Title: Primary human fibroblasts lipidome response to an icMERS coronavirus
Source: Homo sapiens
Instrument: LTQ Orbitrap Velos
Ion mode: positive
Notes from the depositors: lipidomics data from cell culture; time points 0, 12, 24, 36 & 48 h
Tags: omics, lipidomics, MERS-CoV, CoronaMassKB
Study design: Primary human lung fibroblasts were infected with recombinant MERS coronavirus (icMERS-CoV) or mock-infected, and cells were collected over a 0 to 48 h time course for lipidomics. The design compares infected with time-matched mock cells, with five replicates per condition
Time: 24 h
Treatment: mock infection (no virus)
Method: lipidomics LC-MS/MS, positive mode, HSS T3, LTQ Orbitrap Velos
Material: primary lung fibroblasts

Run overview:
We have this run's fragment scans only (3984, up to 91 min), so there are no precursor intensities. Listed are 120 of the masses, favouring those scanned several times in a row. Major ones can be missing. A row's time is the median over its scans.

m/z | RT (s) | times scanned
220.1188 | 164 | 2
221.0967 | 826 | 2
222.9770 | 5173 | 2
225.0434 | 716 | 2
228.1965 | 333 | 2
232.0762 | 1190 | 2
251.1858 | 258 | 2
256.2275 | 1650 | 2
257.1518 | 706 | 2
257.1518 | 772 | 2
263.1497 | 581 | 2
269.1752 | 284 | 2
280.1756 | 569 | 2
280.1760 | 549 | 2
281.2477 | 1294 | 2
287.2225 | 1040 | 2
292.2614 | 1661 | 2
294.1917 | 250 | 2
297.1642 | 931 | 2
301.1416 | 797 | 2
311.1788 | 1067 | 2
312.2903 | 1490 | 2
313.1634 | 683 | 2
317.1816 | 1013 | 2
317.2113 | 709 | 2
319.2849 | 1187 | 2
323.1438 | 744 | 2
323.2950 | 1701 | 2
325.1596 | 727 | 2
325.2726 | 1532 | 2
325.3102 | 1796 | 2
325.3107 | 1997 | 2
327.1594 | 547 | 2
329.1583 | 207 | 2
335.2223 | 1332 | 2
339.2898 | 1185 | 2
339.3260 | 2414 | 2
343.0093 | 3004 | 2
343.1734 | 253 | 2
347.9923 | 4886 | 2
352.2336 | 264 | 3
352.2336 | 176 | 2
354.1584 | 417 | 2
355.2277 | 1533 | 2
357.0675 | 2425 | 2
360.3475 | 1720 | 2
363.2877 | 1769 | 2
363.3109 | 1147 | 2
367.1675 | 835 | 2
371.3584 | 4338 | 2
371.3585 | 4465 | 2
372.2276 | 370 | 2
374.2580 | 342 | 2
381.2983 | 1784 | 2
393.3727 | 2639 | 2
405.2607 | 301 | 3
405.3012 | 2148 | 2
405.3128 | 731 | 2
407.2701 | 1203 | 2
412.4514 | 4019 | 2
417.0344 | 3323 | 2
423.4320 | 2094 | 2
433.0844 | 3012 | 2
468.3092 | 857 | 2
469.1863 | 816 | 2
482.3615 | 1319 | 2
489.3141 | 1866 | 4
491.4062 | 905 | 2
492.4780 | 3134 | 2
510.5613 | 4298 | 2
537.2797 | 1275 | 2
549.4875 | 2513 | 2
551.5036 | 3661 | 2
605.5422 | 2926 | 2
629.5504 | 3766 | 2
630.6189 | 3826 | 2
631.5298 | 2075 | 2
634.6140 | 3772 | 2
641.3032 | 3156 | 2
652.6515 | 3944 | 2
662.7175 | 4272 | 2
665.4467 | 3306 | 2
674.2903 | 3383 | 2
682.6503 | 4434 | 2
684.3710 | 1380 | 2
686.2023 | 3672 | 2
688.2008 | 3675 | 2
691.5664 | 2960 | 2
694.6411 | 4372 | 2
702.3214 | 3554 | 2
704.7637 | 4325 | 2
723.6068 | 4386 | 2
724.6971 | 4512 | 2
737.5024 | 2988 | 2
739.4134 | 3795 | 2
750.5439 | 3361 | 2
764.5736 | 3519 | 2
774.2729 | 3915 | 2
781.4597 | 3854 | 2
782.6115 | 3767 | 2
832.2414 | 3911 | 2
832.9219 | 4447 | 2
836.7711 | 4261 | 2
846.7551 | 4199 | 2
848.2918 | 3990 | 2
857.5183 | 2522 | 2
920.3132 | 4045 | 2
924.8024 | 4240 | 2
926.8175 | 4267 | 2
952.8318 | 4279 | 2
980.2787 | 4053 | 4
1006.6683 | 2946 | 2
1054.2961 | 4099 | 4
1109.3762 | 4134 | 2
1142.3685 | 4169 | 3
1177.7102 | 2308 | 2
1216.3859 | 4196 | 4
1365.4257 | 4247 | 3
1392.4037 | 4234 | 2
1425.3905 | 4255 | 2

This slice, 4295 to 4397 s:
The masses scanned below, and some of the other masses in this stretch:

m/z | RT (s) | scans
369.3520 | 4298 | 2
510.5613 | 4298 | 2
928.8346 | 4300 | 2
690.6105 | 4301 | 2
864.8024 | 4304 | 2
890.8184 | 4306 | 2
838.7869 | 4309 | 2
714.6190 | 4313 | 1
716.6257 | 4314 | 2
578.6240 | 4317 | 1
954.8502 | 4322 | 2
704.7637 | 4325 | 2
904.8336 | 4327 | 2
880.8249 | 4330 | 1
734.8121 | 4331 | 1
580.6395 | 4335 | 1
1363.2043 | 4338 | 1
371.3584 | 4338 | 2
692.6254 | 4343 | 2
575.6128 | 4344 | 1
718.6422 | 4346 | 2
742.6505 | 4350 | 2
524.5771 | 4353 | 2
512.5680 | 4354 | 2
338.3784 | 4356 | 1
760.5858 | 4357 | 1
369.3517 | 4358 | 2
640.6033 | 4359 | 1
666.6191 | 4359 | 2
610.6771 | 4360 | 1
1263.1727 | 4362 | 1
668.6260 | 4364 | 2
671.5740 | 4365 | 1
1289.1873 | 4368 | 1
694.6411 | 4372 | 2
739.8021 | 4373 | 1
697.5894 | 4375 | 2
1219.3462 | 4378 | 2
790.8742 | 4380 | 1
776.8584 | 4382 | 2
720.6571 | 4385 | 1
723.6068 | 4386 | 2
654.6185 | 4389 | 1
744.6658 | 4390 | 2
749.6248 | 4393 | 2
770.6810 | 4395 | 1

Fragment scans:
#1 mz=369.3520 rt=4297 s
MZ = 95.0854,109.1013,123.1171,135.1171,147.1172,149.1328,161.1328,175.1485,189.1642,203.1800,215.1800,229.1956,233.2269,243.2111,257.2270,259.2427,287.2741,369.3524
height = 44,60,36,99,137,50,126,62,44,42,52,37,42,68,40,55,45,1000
The ion is C27H45+. Estimated probability 1.00.
Peak assignments:
  95.0854 C7H11+
  109.1013 C8H13+
  123.1171 C9H15+
  135.1171 C10H15+
  147.1172 C11H15+
  149.1328 C11H17+
  161.1328 C12H17+
  175.1485 C13H19+
  189.1642 C14H21+
  203.1800 C15H23+
  215.1800 C16H23+
  229.1956 C17H25+
  233.2269 C17H29+
  243.2111 C18H27+
  257.2270 C19H29+
  259.2427 C19H31+
  287.2741 C21H35+
  369.3524 precursor

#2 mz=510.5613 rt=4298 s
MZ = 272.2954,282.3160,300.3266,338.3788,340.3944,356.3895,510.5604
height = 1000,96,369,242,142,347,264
Likely formula C34H72NO ([M]+, ion C34H72NO+). Estimated probability 0.77.
Candidates for C34H72NO [M]+, with the chance of each:
  CCCCCCCCCCCCCCCCC[N+](CCO)(CCCC)CCCCCCCCCCC (in silico): 0.14
  something else: 0.86
Peak assignments:
  272.2954 C17H38NO+
  282.3160 C19H40N+
  300.3266 C19H42NO+
  338.3788 C23H48N+
  340.3944 C23H50N+
  356.3895 C23H50NO+
  510.5604 precursor

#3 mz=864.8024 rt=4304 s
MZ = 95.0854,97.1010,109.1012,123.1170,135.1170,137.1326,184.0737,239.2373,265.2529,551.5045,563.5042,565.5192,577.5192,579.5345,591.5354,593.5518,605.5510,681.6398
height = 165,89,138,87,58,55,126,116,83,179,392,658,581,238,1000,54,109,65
[M+NH4]+ of TG 51:1, C54H102O6 (rule-based lipid annotation).
Peak assignments:
  95.0854 C7H11+
  97.1010 C7H13+
  109.1012 C8H13+
  123.1170 C9H15+
  135.1170 C10H15+
  137.1326 C10H17+
  239.2373 C16H31O+
  265.2529 C18H33O+
  551.5045 C35H67O4+
  563.5042 C36H67O4+
  565.5192 C36H69O4+
  577.5192 C37H69O4+
  579.5345 C37H71O4+
  591.5354 C38H71O4+
  593.5518 C38H73O4+
  605.5510 C39H73O4+
  681.6398 C43H85O5+

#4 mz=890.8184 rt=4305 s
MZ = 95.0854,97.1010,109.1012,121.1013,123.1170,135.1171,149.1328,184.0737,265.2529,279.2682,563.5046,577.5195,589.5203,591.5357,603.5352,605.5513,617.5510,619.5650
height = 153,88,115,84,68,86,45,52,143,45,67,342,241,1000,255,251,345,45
triacylglycerol; TG 53:2; C56H104O6; [M+NH4]+.
Peak assignments:
  95.0854 C7H11+
  97.1010 C7H13+
  109.1012 C8H13+
  121.1013 C9H13+
  123.1170 C9H15+
  135.1171 C10H15+
  149.1328 C11H17+
  265.2529 C18H33O+
  279.2682 C19H35O+
  563.5046 C36H67O4+
  577.5195 C37H69O4+
  589.5203 C38H69O4+
  591.5357 C38H71O4+
  603.5352 C39H71O4+
  605.5513 C39H73O4+
  617.5510 C40H73O4+
  619.5650 C40H75O4+

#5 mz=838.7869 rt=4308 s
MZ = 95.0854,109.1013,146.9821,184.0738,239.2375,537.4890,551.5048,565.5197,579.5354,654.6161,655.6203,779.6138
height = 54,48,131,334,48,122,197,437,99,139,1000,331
Lipid: TG 49:0 (C52H100O6, [M+NH4]+).
Peak assignments:
  95.0854 C7H11+
  109.1013 C8H13+
  239.2375 C16H31O+
  537.4890 C34H65O4+
  551.5048 C35H67O4+
  565.5197 C36H69O4+
  579.5354 C37H71O4+

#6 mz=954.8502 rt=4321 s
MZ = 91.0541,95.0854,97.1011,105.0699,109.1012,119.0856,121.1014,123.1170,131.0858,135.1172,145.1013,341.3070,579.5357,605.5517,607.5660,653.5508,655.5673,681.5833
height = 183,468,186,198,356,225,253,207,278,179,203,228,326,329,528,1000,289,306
The ion is C61H112NO6+. Estimated probability 1.00. Class: Glycerolipids.
Peak assignments:
  91.0541 C7H7+
  95.0854 C7H11+
  97.1011 C7H13+
  105.0699 C8H9+
  109.1012 C8H13+
  119.0856 C9H11+
  121.1014 C9H13+
  123.1170 C9H15+
  131.0858 C10H11+
  135.1172 C10H15+
  145.1013 C11H13+
  341.3070 C24H39N+•
  579.5357 C37H71O4+
  605.5517 C39H73O4+
  607.5660 C39H75O4+
  653.5508 C43H73O4+
  655.5673 C43H75O4+
  681.5833 C45H77O4+

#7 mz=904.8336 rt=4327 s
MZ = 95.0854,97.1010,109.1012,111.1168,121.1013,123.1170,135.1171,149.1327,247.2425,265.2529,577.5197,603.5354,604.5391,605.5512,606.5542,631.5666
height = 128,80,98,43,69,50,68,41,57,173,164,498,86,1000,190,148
Lipid: TG 54:2 (C57H106O6, [M+NH4]+). Only the total of carbons and double bonds is known.
Peak assignments:
  95.0854 C7H11+
  97.1010 C7H13+
  109.1012 C8H13+
  111.1168 C8H15+
  121.1013 C9H13+
  123.1170 C9H15+
  135.1171 C10H15+
  149.1327 C11H17+
  247.2425 C18H31+
  265.2529 C18H33O+
  577.5197 C37H69O4+
  603.5354 C39H71O4+
  605.5512 C39H73O4+
  631.5666 C41H75O4+

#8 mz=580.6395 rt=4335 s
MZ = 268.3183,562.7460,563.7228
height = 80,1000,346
Likely inorganic or metal-containing ion. A better scan would help confirm this. Estimated probability 0.78.

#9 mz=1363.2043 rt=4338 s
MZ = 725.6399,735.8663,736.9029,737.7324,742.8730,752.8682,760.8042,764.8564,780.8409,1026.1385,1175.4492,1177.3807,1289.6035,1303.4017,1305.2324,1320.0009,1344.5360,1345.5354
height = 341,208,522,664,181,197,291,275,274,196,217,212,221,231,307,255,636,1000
Best ion formula, uncertain: C94H156NO4+. Another ion of the same compound would help confirm this. Some main peaks are unassigned, so the spectrum may be mixed.

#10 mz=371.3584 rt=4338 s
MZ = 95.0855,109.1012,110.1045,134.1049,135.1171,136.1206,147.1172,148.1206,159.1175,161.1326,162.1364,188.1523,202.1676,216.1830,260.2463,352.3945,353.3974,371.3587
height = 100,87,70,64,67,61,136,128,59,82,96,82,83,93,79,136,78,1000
Small ions: 161.1326 C12H17+, 159.1175 C12H15+, 147.1172 C11H15+, 135.1171 C10H15+, 109.1012 C8H13+, 95.0855 C7H11+.

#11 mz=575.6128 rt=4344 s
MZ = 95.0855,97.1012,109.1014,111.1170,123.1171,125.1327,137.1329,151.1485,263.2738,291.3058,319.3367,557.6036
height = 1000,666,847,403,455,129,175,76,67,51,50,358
Likely formula C40H78O ([M+H]+, ion C40H79O+). Estimated probability 0.86.
Candidates for C40H78O [M+H]+, with the chance of each:
  C=C(CCCC(C)CCCC(C)CCCC(C)C)C(CO)CC=C(C)CCCC(C)CCCC(C)CCCC(C)C: 0.04
  CC(=CCC(O)C=C(C)CCCC(C)CCCC(C)CCCC(C)C)CCCC(C)CCCC(C)CCCC(C)C: 0.04
  CCCCCCCCC=CCCCCCCCCCCCCCCCCCCCCCCCCCCCCC(C)=O (in silico): 0.03
  something else: 0.89
Peak assignments:
  95.0855 C7H11+
  97.1012 C7H13+
  109.1014 C8H13+
  111.1170 C8H15+
  123.1171 C9H15+
  125.1327 C9H17+
  137.1329 C10H17+
  151.1485 C11H19+
  263.2738 C19H35+
  291.3058 C21H39+
  319.3367 C23H43+
  557.6036 C40H77+

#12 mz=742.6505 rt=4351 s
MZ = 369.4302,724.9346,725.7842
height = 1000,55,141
Best ion formula, uncertain: C51H84NO2+. A better scan would help confirm this. Some main peaks are unassigned, so the spectrum may be mixed.

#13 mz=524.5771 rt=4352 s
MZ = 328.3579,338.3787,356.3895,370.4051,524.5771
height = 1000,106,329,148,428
The ion is C35H74NO+. Estimated probability 0.98.
Peak assignments:
  328.3579 C21H46NO+
  338.3787 C23H48N+
  356.3895 C23H50NO+
  370.4051 C24H52NO+
  524.5771 precursor

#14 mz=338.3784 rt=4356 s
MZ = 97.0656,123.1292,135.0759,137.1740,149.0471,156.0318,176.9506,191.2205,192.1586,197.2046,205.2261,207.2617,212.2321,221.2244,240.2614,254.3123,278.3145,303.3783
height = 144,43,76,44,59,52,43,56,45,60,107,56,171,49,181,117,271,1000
Best ion formula, uncertain: C23H48N+. A better scan would help confirm this. Some main peaks are unassigned, so the spectrum may be mixed.

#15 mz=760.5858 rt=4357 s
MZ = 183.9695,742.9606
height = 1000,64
The ion is C42H83NO8P+. A better scan would help confirm this. Some main peaks are unassigned, so the spectrum may be mixed.

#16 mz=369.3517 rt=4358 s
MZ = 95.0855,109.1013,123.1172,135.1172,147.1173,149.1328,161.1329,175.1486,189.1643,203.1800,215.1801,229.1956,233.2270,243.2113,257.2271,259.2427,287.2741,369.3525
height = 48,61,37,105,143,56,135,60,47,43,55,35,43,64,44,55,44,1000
The ion is C27H45+. Estimated probability 1.00.
Peak assignments:
  95.0855 C7H11+
  109.1013 C8H13+
  123.1172 C9H15+
  135.1172 C10H15+
  147.1173 C11H15+
  149.1328 C11H17+
  161.1329 C12H17+
  175.1486 C13H19+
  189.1643 C14H21+
  203.1800 C15H23+
  215.1801 C16H23+
  229.1956 C17H25+
  233.2270 C17H29+
  243.2113 C18H27+
  257.2271 C19H29+
  259.2427 C19H31+
  287.2741 C21H35+
  369.3525 precursor

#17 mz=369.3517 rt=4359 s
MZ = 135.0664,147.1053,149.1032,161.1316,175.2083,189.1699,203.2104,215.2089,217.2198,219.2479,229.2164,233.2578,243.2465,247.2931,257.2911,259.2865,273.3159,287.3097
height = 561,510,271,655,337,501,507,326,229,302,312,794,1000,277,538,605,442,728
The ion is C27H45+. A better scan would help confirm this. Some main peaks are unassigned, so the spectrum may be mixed.

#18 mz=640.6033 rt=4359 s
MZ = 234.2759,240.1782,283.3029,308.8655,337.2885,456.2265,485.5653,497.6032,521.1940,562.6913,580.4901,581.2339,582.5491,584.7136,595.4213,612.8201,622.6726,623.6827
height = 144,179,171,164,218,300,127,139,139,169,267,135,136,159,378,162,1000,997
Best ion formula, uncertain: C43H78NO2+. A better scan would help confirm this.

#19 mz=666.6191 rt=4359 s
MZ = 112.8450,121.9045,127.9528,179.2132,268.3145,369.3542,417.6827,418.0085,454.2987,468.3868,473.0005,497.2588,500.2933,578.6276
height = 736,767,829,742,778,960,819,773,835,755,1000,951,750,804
[M+NH4]+ of CE 18:2, C45H76O2 (rule-based lipid annotation).

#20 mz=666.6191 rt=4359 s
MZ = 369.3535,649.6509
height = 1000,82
CE 18:2, C45H76O2, [M+NH4]+; cholesteryl ester by its class-specific fragments.
Peak assignments:
  369.3535 C27H45+

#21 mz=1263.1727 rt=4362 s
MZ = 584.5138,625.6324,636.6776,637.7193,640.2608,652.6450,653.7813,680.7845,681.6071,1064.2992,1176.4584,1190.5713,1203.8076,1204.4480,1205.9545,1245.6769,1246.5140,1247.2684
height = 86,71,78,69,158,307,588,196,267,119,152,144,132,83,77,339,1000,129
Best ion formula, uncertain: C86H152NO4+. Another ion of the same compound would help confirm this. Some main peaks are unassigned, so the spectrum may be mixed.

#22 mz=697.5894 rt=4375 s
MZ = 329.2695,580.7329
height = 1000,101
The ion is C47H78NaO2+. A better scan would help confirm this. Some main peaks are unassigned, so the spectrum may be mixed.

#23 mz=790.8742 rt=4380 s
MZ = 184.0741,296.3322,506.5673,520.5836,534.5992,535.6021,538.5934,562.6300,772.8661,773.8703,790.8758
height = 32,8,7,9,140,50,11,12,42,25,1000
Tentatively N,N-dioctadecyloctadecan-1-amine oxide, CCCCCCCCCCCCCCCCCC[N+]([O-])(CCCCCCCCCCCCCCCCCC)CCCCCCCCCCCCCCCCCC or a related isomer (C54H111NO, [M+H]+). Estimated probability 0.60.
Peak assignments:
  296.3322 C20H42N+
  506.5673 C35H72N+
  520.5836 C36H74N+
  534.5992 C37H76N+
  538.5934 C36H76NO+
  562.6300 C39H80N+
  772.8661 C54H110N+
  790.8758 precursor

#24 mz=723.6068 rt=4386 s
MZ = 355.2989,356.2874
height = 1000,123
A weak lead: CE 22:4, C49H80O2, [M+Na]+. A better scan would help confirm this. Estimated probability 0.64.

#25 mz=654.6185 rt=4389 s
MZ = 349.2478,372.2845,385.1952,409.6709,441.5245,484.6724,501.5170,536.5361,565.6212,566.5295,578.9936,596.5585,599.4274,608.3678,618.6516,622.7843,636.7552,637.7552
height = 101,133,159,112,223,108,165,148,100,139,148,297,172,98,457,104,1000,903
Likely inorganic or metal-containing ion. Estimated probability 0.65.

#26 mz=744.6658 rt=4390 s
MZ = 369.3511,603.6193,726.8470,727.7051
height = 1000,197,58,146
cholesteryl ester; CE 24:5; C51H82O2; [M+NH4]+.
Peak assignments:
  369.3511 C27H45+

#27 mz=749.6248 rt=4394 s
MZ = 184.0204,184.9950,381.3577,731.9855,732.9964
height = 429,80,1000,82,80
Best ion formula, uncertain: C51H82NaO2+. Another ion of the same compound would help confirm this. Some main peaks are unassigned, so the spectrum may be mixed.

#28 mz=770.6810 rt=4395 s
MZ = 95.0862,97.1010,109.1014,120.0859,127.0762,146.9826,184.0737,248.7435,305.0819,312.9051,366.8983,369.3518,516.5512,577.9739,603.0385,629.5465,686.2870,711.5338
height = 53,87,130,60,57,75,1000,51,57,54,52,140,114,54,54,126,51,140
Small ions: 127.0762 C7H11O2+, 109.1014 C8H13+, 97.1010 C7H13+, 95.0862 C7H11+.

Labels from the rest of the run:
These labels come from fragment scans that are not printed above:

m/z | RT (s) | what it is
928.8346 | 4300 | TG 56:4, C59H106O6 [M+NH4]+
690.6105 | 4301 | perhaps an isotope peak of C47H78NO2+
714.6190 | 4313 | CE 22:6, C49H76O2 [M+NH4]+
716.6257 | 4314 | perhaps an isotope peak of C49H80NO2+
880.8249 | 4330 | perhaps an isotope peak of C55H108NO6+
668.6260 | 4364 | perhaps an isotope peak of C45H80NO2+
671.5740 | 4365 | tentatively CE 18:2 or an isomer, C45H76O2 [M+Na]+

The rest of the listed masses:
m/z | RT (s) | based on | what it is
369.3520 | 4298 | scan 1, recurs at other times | C27H45+ (perhaps background, or a peak's tail)
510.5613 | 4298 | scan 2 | probably C34H72NO [M]+
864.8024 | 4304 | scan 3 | TG 51:1, C54H102O6 [M+NH4]+
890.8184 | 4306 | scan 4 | TG 53:2, C56H104O6 [M+NH4]+
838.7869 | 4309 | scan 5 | TG 49:0, C52H100O6 [M+NH4]+
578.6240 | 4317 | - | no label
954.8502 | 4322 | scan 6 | C61H112NO6+
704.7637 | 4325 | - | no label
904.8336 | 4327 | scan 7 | TG 54:2, C57H106O6 [M+NH4]+
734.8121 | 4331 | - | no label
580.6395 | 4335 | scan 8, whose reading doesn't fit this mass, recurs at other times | no label (perhaps background, or a peak's tail)
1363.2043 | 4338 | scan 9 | tentatively C94H156NO4+ (the spectrum may be mixed)
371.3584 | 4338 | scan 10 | no label
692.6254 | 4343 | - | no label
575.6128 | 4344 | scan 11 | probably C40H78O [M+H]+
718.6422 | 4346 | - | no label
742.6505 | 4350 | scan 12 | tentatively C51H84NO2+ (the spectrum may be mixed)
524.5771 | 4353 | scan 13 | C35H74NO+
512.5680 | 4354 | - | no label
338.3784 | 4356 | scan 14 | tentatively C23H48N+ (the spectrum may be mixed)
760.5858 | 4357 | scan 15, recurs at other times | probably C42H83NO8P+ (the spectrum may be mixed) (perhaps background, or a peak's tail)
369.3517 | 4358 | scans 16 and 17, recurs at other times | C27H45+ (perhaps background, or a peak's tail)
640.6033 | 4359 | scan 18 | tentatively C43H78NO2+
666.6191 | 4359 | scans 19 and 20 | CE 18:2, C45H76O2 [M+NH4]+
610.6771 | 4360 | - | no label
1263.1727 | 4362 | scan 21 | tentatively C86H152NO4+ (the spectrum may be mixed)
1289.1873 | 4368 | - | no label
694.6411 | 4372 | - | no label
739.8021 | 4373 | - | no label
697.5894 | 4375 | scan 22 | probably C47H78NaO2+ (the spectrum may be mixed)
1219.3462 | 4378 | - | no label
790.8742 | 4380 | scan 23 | tentatively N,N-dioctadecyloctadecan-1-amine oxide or an isomer, C54H111NO [M+H]+, usually a lab contaminant
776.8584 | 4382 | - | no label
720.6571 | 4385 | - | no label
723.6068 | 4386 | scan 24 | tentatively CE 22:4, C49H80O2 [M+Na]+
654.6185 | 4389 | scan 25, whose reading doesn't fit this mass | no label
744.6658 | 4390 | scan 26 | CE 24:5, C51H82O2 [M+NH4]+
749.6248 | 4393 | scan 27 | tentatively C51H82NaO2+ (the spectrum may be mixed)
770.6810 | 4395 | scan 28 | no label